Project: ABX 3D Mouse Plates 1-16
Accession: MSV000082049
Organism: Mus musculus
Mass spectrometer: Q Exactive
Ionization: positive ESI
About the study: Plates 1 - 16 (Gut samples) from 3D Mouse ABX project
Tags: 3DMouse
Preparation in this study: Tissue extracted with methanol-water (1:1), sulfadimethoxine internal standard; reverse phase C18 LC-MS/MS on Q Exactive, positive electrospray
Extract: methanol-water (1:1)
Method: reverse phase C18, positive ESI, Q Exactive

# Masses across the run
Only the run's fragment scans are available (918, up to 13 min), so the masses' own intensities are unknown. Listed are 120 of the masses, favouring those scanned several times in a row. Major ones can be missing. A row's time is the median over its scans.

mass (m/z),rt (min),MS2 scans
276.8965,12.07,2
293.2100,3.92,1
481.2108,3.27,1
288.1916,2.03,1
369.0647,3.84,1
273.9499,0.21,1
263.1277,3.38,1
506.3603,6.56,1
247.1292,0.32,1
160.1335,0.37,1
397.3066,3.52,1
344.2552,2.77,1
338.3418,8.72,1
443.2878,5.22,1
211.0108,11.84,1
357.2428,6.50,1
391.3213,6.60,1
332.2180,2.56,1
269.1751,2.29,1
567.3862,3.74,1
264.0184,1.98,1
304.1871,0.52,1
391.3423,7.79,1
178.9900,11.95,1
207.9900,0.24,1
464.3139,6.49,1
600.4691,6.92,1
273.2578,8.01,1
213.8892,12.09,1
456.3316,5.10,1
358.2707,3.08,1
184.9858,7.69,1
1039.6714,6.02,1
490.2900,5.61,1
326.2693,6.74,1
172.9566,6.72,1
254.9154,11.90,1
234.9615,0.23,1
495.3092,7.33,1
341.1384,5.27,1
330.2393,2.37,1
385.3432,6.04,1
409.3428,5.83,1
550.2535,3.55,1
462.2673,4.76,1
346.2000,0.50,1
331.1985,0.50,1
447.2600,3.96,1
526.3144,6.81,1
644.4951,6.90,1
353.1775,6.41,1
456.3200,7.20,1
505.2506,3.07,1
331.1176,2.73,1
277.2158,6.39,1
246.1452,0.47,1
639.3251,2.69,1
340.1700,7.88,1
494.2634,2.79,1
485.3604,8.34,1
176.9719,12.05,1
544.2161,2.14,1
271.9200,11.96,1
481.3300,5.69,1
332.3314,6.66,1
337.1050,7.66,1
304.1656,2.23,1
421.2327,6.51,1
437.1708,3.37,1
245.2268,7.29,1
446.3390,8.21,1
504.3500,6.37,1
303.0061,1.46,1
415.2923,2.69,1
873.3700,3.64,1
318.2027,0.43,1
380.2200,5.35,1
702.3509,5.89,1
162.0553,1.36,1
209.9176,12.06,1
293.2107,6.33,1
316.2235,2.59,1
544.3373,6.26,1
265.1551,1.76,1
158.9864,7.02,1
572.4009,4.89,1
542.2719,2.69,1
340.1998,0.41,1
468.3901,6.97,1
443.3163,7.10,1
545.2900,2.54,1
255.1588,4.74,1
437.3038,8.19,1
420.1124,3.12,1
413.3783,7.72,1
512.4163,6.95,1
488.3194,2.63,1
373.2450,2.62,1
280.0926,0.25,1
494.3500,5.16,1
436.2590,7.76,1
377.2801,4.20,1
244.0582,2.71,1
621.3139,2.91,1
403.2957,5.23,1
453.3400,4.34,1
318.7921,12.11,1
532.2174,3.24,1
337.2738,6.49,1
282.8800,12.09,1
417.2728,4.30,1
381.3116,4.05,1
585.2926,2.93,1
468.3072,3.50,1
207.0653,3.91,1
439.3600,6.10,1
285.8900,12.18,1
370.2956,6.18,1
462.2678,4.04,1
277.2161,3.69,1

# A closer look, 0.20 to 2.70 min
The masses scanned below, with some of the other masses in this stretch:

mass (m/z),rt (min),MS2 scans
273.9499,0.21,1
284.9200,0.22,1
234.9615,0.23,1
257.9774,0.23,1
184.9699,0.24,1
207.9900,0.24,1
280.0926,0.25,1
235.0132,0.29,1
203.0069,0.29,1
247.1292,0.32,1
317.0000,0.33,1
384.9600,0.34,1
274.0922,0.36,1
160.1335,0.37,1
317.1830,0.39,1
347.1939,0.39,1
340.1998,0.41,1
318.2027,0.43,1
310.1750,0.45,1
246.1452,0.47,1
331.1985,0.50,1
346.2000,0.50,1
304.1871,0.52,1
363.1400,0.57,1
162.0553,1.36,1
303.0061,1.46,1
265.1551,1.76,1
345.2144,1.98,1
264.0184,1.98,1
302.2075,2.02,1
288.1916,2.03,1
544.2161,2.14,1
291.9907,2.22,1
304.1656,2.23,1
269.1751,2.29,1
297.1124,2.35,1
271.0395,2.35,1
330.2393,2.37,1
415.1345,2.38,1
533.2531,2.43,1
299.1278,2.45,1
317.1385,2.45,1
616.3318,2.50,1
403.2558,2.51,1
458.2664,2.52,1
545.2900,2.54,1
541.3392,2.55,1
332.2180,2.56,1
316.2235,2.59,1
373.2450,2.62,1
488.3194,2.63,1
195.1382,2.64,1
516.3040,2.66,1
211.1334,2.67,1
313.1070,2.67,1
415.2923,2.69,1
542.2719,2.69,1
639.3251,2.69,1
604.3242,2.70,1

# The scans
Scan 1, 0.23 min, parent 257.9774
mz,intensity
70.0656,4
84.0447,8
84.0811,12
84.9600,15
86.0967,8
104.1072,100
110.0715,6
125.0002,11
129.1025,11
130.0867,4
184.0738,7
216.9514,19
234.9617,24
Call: No confident match or formula.

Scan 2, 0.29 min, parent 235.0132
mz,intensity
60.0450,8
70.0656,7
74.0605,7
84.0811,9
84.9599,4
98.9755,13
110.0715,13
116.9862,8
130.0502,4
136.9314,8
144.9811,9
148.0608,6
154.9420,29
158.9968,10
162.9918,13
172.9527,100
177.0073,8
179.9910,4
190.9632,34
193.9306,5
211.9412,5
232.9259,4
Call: Small ions: 70.0656 C4H8N+, 60.0450 C2H6NO+.

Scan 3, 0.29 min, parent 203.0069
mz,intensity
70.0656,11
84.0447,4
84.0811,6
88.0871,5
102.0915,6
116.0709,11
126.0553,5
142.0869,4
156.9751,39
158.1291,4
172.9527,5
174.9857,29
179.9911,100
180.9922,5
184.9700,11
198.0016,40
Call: No confident match or formula.

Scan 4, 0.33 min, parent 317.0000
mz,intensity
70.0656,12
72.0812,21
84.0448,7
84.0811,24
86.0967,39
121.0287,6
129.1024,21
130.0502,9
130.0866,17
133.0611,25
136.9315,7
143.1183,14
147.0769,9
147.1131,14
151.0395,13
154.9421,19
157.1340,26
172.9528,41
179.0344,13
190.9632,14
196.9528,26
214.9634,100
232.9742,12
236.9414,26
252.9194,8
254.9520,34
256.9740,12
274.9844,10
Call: Small ions: 86.0967 C5H12N+, 84.0811 C5H10N+, 84.0448 C4H6NO+, 72.0812 C4H10N+, 70.0656 C4H8N+.

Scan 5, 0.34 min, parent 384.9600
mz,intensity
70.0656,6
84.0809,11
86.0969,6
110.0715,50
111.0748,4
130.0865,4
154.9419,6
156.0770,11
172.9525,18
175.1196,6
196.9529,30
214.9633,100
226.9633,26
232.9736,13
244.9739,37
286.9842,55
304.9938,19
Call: Likely inorganic or metal-containing ion.

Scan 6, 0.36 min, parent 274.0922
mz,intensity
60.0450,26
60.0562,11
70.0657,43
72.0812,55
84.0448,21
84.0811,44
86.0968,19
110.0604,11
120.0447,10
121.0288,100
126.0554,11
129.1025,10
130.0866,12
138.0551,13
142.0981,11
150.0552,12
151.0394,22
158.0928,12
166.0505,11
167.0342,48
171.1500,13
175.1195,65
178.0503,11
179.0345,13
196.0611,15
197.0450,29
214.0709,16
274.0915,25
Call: Tentatively N-acetylneuraminate, CC(=O)NC1C(O)CC(O)(C(=O)O)OC1C(O)C(O)CO or a related isomer (C11H19NO9, [M+H-2H2O]+).
Ranked candidates:
  N-acetylneuraminate, CC(=O)NC1C(O)CC(O)(C(=O)O)OC1C(O)C(O)CO as [M+H-2H2O]+ 0.49
  5-N-Acetyl-2-deoxy-2,3-didehydro-neuraminic acid, CC(=O)NC1C(O)C=C(C(=O)O)OC1C(O)C(O)CO as [M+H-H2O]+ 0.21
  N-acetyl-2,7-anhydro-alpha-neuraminic acid, CC(=O)NC1C(O)CC2(C(=O)O)OC(C(O)CO)C1O2 as [M+H-H2O]+ 0.04
  Aceneuramic acid, CC(=O)NC(C(O)CC(=O)C(=O)O)C(O)C(O)C(O)CO as [M+H-2H2O]+ 0.04
  CC(=O)NC1C2CC(O)(OC1C(O)C(O)CO)C(=O)O2 as [M+H-H2O]+ 0.03
  something else 0.19
Fragment ions:
  60.0450: C2H6NO+
  70.0657: C4H8N+
  72.0812: C4H10N+
  84.0448: C4H6NO+
  84.0811: C5H10N+
  86.0968: C5H12N+
  110.0604: C6H8NO+
  120.0447: C7H6NO+
  121.0288: C7H5O2+
  126.0554: C6H8NO2+
  130.0866: C6H12NO2+
  138.0551: C7H8NO2+
  150.0552: C8H8NO2+
  151.0394: C8H7O3+
  166.0505: C8H8NO3+
  167.0342: C8H7O4+
  178.0503: C9H8NO3+
  179.0345: C9H7O4+
  196.0611: C9H10NO4+ loss of C2H6O3
  197.0450: C9H9O5+ loss of C2H7NO2
  214.0709: C9H12NO5+ loss of C2H4O2
  274.0915: C11H16NO7+ precursor

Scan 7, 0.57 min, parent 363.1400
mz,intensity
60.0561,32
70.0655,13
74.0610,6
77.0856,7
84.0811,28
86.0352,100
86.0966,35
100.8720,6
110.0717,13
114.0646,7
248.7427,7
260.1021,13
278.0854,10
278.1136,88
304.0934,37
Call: Small ions: 86.0966 C5H12N+, 84.0811 C5H10N+, 74.0610 C3H8NO+, 70.0655 C4H8N+.

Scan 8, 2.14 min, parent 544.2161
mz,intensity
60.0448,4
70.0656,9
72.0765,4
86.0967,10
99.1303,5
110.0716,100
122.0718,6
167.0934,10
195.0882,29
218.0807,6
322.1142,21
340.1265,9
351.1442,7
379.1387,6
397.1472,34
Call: Small ions: 110.0716 C5H8N3+, 86.0967 C5H12N+, 70.0656 C4H8N+.

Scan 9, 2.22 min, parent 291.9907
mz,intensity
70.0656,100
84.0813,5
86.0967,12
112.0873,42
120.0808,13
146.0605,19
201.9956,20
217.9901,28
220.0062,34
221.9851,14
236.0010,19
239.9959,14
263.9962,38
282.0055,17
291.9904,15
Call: Likely iron adduct ion: FeC11H10NO5+.

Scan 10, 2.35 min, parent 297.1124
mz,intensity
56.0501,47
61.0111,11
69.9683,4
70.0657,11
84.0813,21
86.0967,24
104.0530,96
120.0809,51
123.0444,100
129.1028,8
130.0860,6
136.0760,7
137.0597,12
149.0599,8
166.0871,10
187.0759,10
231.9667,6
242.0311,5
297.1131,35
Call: Small ions: 166.0871 C9H12NO2+, 136.0760 C8H10NO+, 129.1028 C6H13N2O+, 123.0444 C7H7O2+, 120.0809 C8H10N+, 86.0967 C5H12N+, 84.0813 C5H10N+, 70.0657 C4H8N+, 56.0501 C3H6N+. Candidate ion formulas, none certain: C11H17N6O2S+ 0.11.

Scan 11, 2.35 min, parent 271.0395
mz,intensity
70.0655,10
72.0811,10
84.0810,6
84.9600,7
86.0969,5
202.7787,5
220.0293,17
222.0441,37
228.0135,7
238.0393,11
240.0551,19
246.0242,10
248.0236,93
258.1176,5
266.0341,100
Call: Likely metal adduct ion.

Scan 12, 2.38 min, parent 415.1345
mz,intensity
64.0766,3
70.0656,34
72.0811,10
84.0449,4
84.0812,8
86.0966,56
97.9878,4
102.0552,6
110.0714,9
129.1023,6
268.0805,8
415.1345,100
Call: Small ions: 110.0714 C5H8N3+, 102.0552 C4H8NO2+, 86.0966 C5H12N+, 84.0812 C5H10N+, 84.0449 C4H6NO+, 72.0811 C4H10N+, 70.0656 C4H8N+.

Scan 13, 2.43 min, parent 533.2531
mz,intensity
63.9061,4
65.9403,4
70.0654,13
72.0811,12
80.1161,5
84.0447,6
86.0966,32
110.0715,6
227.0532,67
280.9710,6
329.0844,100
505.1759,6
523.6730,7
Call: Ion formula probably C28H38KN4O4+. Another ion of the same compound would help confirm this.

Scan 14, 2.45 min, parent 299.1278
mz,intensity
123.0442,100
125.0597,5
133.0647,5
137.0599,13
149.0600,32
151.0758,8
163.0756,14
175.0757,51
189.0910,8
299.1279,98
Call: Ion formula C18H19O4+; adduct and structure open.
Fragment ions:
  123.0442: C7H7O2+
  125.0597: C7H9O2+
  133.0647: C9H9O+
  137.0599: C8H9O2+
  149.0600: C9H9O2+
  151.0758: C9H11O2+
  163.0756: C10H11O2+
  175.0757: C11H11O2+
  189.0910: C12H13O2+
  299.1279: C18H19O4+ precursor

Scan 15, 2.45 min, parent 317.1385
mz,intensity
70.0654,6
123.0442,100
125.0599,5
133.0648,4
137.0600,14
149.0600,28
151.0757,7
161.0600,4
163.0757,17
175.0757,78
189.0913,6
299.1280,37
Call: Ion formula C18H21O5+; adduct and structure open.
Fragment ions:
  123.0442: C7H7O2+
  125.0599: C7H9O2+
  133.0648: C9H9O+
  137.0600: C8H9O2+
  149.0600: C9H9O2+
  151.0757: C9H11O2+
  161.0600: C10H9O2+
  163.0757: C10H11O2+
  175.0757: C11H11O2+
  189.0913: C12H13O2+
  299.1280: C18H19O4+ loss of H2O

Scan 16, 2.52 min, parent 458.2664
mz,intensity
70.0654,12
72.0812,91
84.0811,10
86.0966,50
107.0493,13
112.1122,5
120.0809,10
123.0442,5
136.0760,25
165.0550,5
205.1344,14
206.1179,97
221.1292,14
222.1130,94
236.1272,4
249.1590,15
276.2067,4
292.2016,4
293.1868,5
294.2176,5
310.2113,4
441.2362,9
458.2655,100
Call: C25H36N3O5+; most likely C25H35N3O5 as [M+H]+. No structure assigned. Class: Phenols.
Ranked candidates for C25H35N3O5 [M+H]+:
  NCCCCN(CCCNC(=O)CCc1ccc(O)cc1)C(=O)CCc1ccc(O)c(O)c1 (in silico) 0.10
  NCCCCN(CCCNC(=O)CCc1ccc(O)c(O)c1)C(=O)CCc1ccc(O)cc1 (in silico) 0.06
  something else 0.84
Fragment ions:
  70.0654: C4H8N+
  72.0812: C4H10N+
  84.0811: C5H10N+
  86.0966: C5H12N+
  107.0493: C7H7O+
  112.1122: C7H14N+
  120.0809: C8H10N+
  123.0442: C7H7O2+
  136.0760: C8H10NO+
  165.0550: C9H9O3+
  205.1344: C12H17N2O+
  206.1179: C12H16NO2+
  221.1292: C12H17N2O2+
  222.1130: C12H16NO3+
  249.1590: C14H21N2O2+
  276.2067: C16H26N3O+
  292.2016: C16H26N3O2+
  293.1868: C16H25N2O3+
  294.2176: C16H28N3O2+
  458.2655: C25H36N3O5+ precursor

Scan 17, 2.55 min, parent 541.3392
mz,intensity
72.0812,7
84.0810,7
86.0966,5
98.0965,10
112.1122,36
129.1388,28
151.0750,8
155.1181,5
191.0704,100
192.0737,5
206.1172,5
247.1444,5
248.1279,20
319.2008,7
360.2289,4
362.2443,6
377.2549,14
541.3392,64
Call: C30H45N4O5+; most likely C30H44N4O5 as [M+H]+. No structure assigned.
Fragment ions:
  72.0812: C4H10N+
  84.0810: C5H10N+
  86.0966: C5H12N+
  98.0965: C6H12N+
  112.1122: C7H14N+
  129.1388: C7H17N2+
  151.0750: C9H11O2+
  155.1181: C8H15N2O+
  191.0704: C11H11O3+
  206.1172: C12H16NO2+
  247.1444: C14H19N2O2+
  248.1279: C14H18NO3+
  319.2008: C18H27N2O3+
  360.2289: C20H30N3O3+
  362.2443: C20H32N3O3+
  377.2549: C20H33N4O3+
  541.3392: C30H45N4O5+ precursor

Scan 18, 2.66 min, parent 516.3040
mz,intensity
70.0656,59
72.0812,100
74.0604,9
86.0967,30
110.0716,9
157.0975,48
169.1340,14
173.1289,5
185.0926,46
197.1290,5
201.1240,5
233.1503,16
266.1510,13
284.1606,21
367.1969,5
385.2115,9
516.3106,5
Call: C23H42N5O8+; most likely C23H41N5O8 as [M+H]+. No structure assigned.
Fragment ions:
  70.0656: C4H8N+
  72.0812: C4H10N+
  74.0604: C3H8NO+
  86.0967: C5H12N+
  110.0716: C5H8N3+
  157.0975: C7H13N2O2+
  169.1340: C9H17N2O+
  173.1289: C8H17N2O2+
  185.0926: C8H13N2O3+
  197.1290: C10H17N2O2+
  201.1240: C9H17N2O3+
  233.1503: C10H21N2O4+
  266.1510: C13H20N3O3+
  284.1606: C13H22N3O4+
  367.1969: C17H27N4O5+

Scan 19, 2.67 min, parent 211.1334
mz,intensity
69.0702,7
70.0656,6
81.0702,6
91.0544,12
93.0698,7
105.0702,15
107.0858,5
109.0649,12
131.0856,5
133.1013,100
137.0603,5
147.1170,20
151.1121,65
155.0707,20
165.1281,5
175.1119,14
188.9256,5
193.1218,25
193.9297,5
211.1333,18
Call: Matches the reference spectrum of Jasmonic acid. Formula C12H18O3, ion [M+H]+, structure CCC=CCC1C(=O)CCC1CC(=O)O. Stereochemistry is not determined.
Fragment ions:
  69.0702: C5H9+ (*CC=CCC)
  81.0702: C6H9+
  91.0544: C7H7+
  93.0698: C7H9+
  105.0702: C8H9+
  107.0858: C8H11+
  109.0649: C7H9O+
  131.0856: C10H11+
  133.1013: C10H13+ loss of C2H6O3
  137.0603: C8H9O2+ loss of C4H10O
  147.1170: C11H15+ loss of CH2O2 + H2O
  151.1121: C10H15O+ (*C1CCC(=O)C1CC=CCC)
  155.0707: C8H11O3+ (*CC1C(=O)CCC1CC(=O)O)
  165.1281: C11H17O+ loss of CH2O2
  175.1119: C12H15O+ loss of 2 H2O
  193.1218: C12H17O2+ loss of H2O
  211.1333: C12H19O3+ precursor

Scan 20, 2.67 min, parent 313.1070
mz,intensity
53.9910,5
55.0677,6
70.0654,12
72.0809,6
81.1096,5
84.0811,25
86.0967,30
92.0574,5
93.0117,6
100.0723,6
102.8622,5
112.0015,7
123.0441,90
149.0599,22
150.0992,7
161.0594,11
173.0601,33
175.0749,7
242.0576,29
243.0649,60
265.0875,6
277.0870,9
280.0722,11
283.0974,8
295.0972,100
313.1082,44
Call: Precursor loses H2O to 295.0972. Small ions: 86.0967 C5H12N+, 84.0811 C5H10N+, 72.0809 C4H10N+, 70.0654 C4H8N+. Candidate ion formulas, none certain: C10H21N2O7S+ 0.09.

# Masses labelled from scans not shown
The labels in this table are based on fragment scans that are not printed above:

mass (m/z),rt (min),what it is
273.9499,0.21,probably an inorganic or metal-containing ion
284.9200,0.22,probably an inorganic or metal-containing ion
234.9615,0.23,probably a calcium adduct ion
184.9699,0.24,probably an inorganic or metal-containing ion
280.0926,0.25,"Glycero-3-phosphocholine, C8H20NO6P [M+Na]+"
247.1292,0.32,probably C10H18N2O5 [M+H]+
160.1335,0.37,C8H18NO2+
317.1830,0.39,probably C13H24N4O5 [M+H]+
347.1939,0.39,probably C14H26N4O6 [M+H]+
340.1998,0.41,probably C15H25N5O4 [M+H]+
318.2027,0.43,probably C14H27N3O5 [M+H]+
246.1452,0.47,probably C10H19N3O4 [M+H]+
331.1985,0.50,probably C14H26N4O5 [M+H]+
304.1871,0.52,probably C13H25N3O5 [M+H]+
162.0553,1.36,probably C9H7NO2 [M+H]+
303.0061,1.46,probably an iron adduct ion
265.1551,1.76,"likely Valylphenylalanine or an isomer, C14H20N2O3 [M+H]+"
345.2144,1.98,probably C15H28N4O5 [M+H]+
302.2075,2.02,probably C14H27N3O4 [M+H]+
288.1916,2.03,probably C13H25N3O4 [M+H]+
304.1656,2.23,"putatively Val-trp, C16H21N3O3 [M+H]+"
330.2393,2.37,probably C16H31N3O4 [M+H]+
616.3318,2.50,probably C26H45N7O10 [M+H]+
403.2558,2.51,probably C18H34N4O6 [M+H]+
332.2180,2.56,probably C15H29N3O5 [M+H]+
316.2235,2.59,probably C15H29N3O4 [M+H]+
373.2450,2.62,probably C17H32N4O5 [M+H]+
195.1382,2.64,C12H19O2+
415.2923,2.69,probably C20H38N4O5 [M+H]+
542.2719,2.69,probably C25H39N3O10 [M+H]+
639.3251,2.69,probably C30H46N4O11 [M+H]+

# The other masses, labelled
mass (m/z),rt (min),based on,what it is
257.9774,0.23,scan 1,not assigned
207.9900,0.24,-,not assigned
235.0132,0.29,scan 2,not assigned
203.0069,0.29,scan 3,not assigned
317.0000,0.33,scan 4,not assigned
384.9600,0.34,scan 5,probably an inorganic or metal-containing ion
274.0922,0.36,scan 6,"tentatively N-acetylneuraminate or an isomer, C11H19NO9 [M+H-2H2O]+"
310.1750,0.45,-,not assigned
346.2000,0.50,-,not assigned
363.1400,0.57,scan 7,not assigned
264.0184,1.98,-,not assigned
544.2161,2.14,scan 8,not assigned
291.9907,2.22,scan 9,probably an iron adduct ion
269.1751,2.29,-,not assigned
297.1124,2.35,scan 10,not assigned
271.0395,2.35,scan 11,probably a metal adduct ion
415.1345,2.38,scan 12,not assigned
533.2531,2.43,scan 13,tentatively C28H38KN4O4+
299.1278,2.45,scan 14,C18H19O4+
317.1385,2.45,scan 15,C18H21O5+
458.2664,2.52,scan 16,probably C25H35N3O5 [M+H]+
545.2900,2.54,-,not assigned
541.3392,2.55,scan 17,probably C30H44N4O5 [M+H]+
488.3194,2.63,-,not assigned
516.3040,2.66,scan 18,probably C23H41N5O8 [M+H]+
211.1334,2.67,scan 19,"putatively Jasmonic acid, C12H18O3 [M+H]+"
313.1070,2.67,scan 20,not assigned
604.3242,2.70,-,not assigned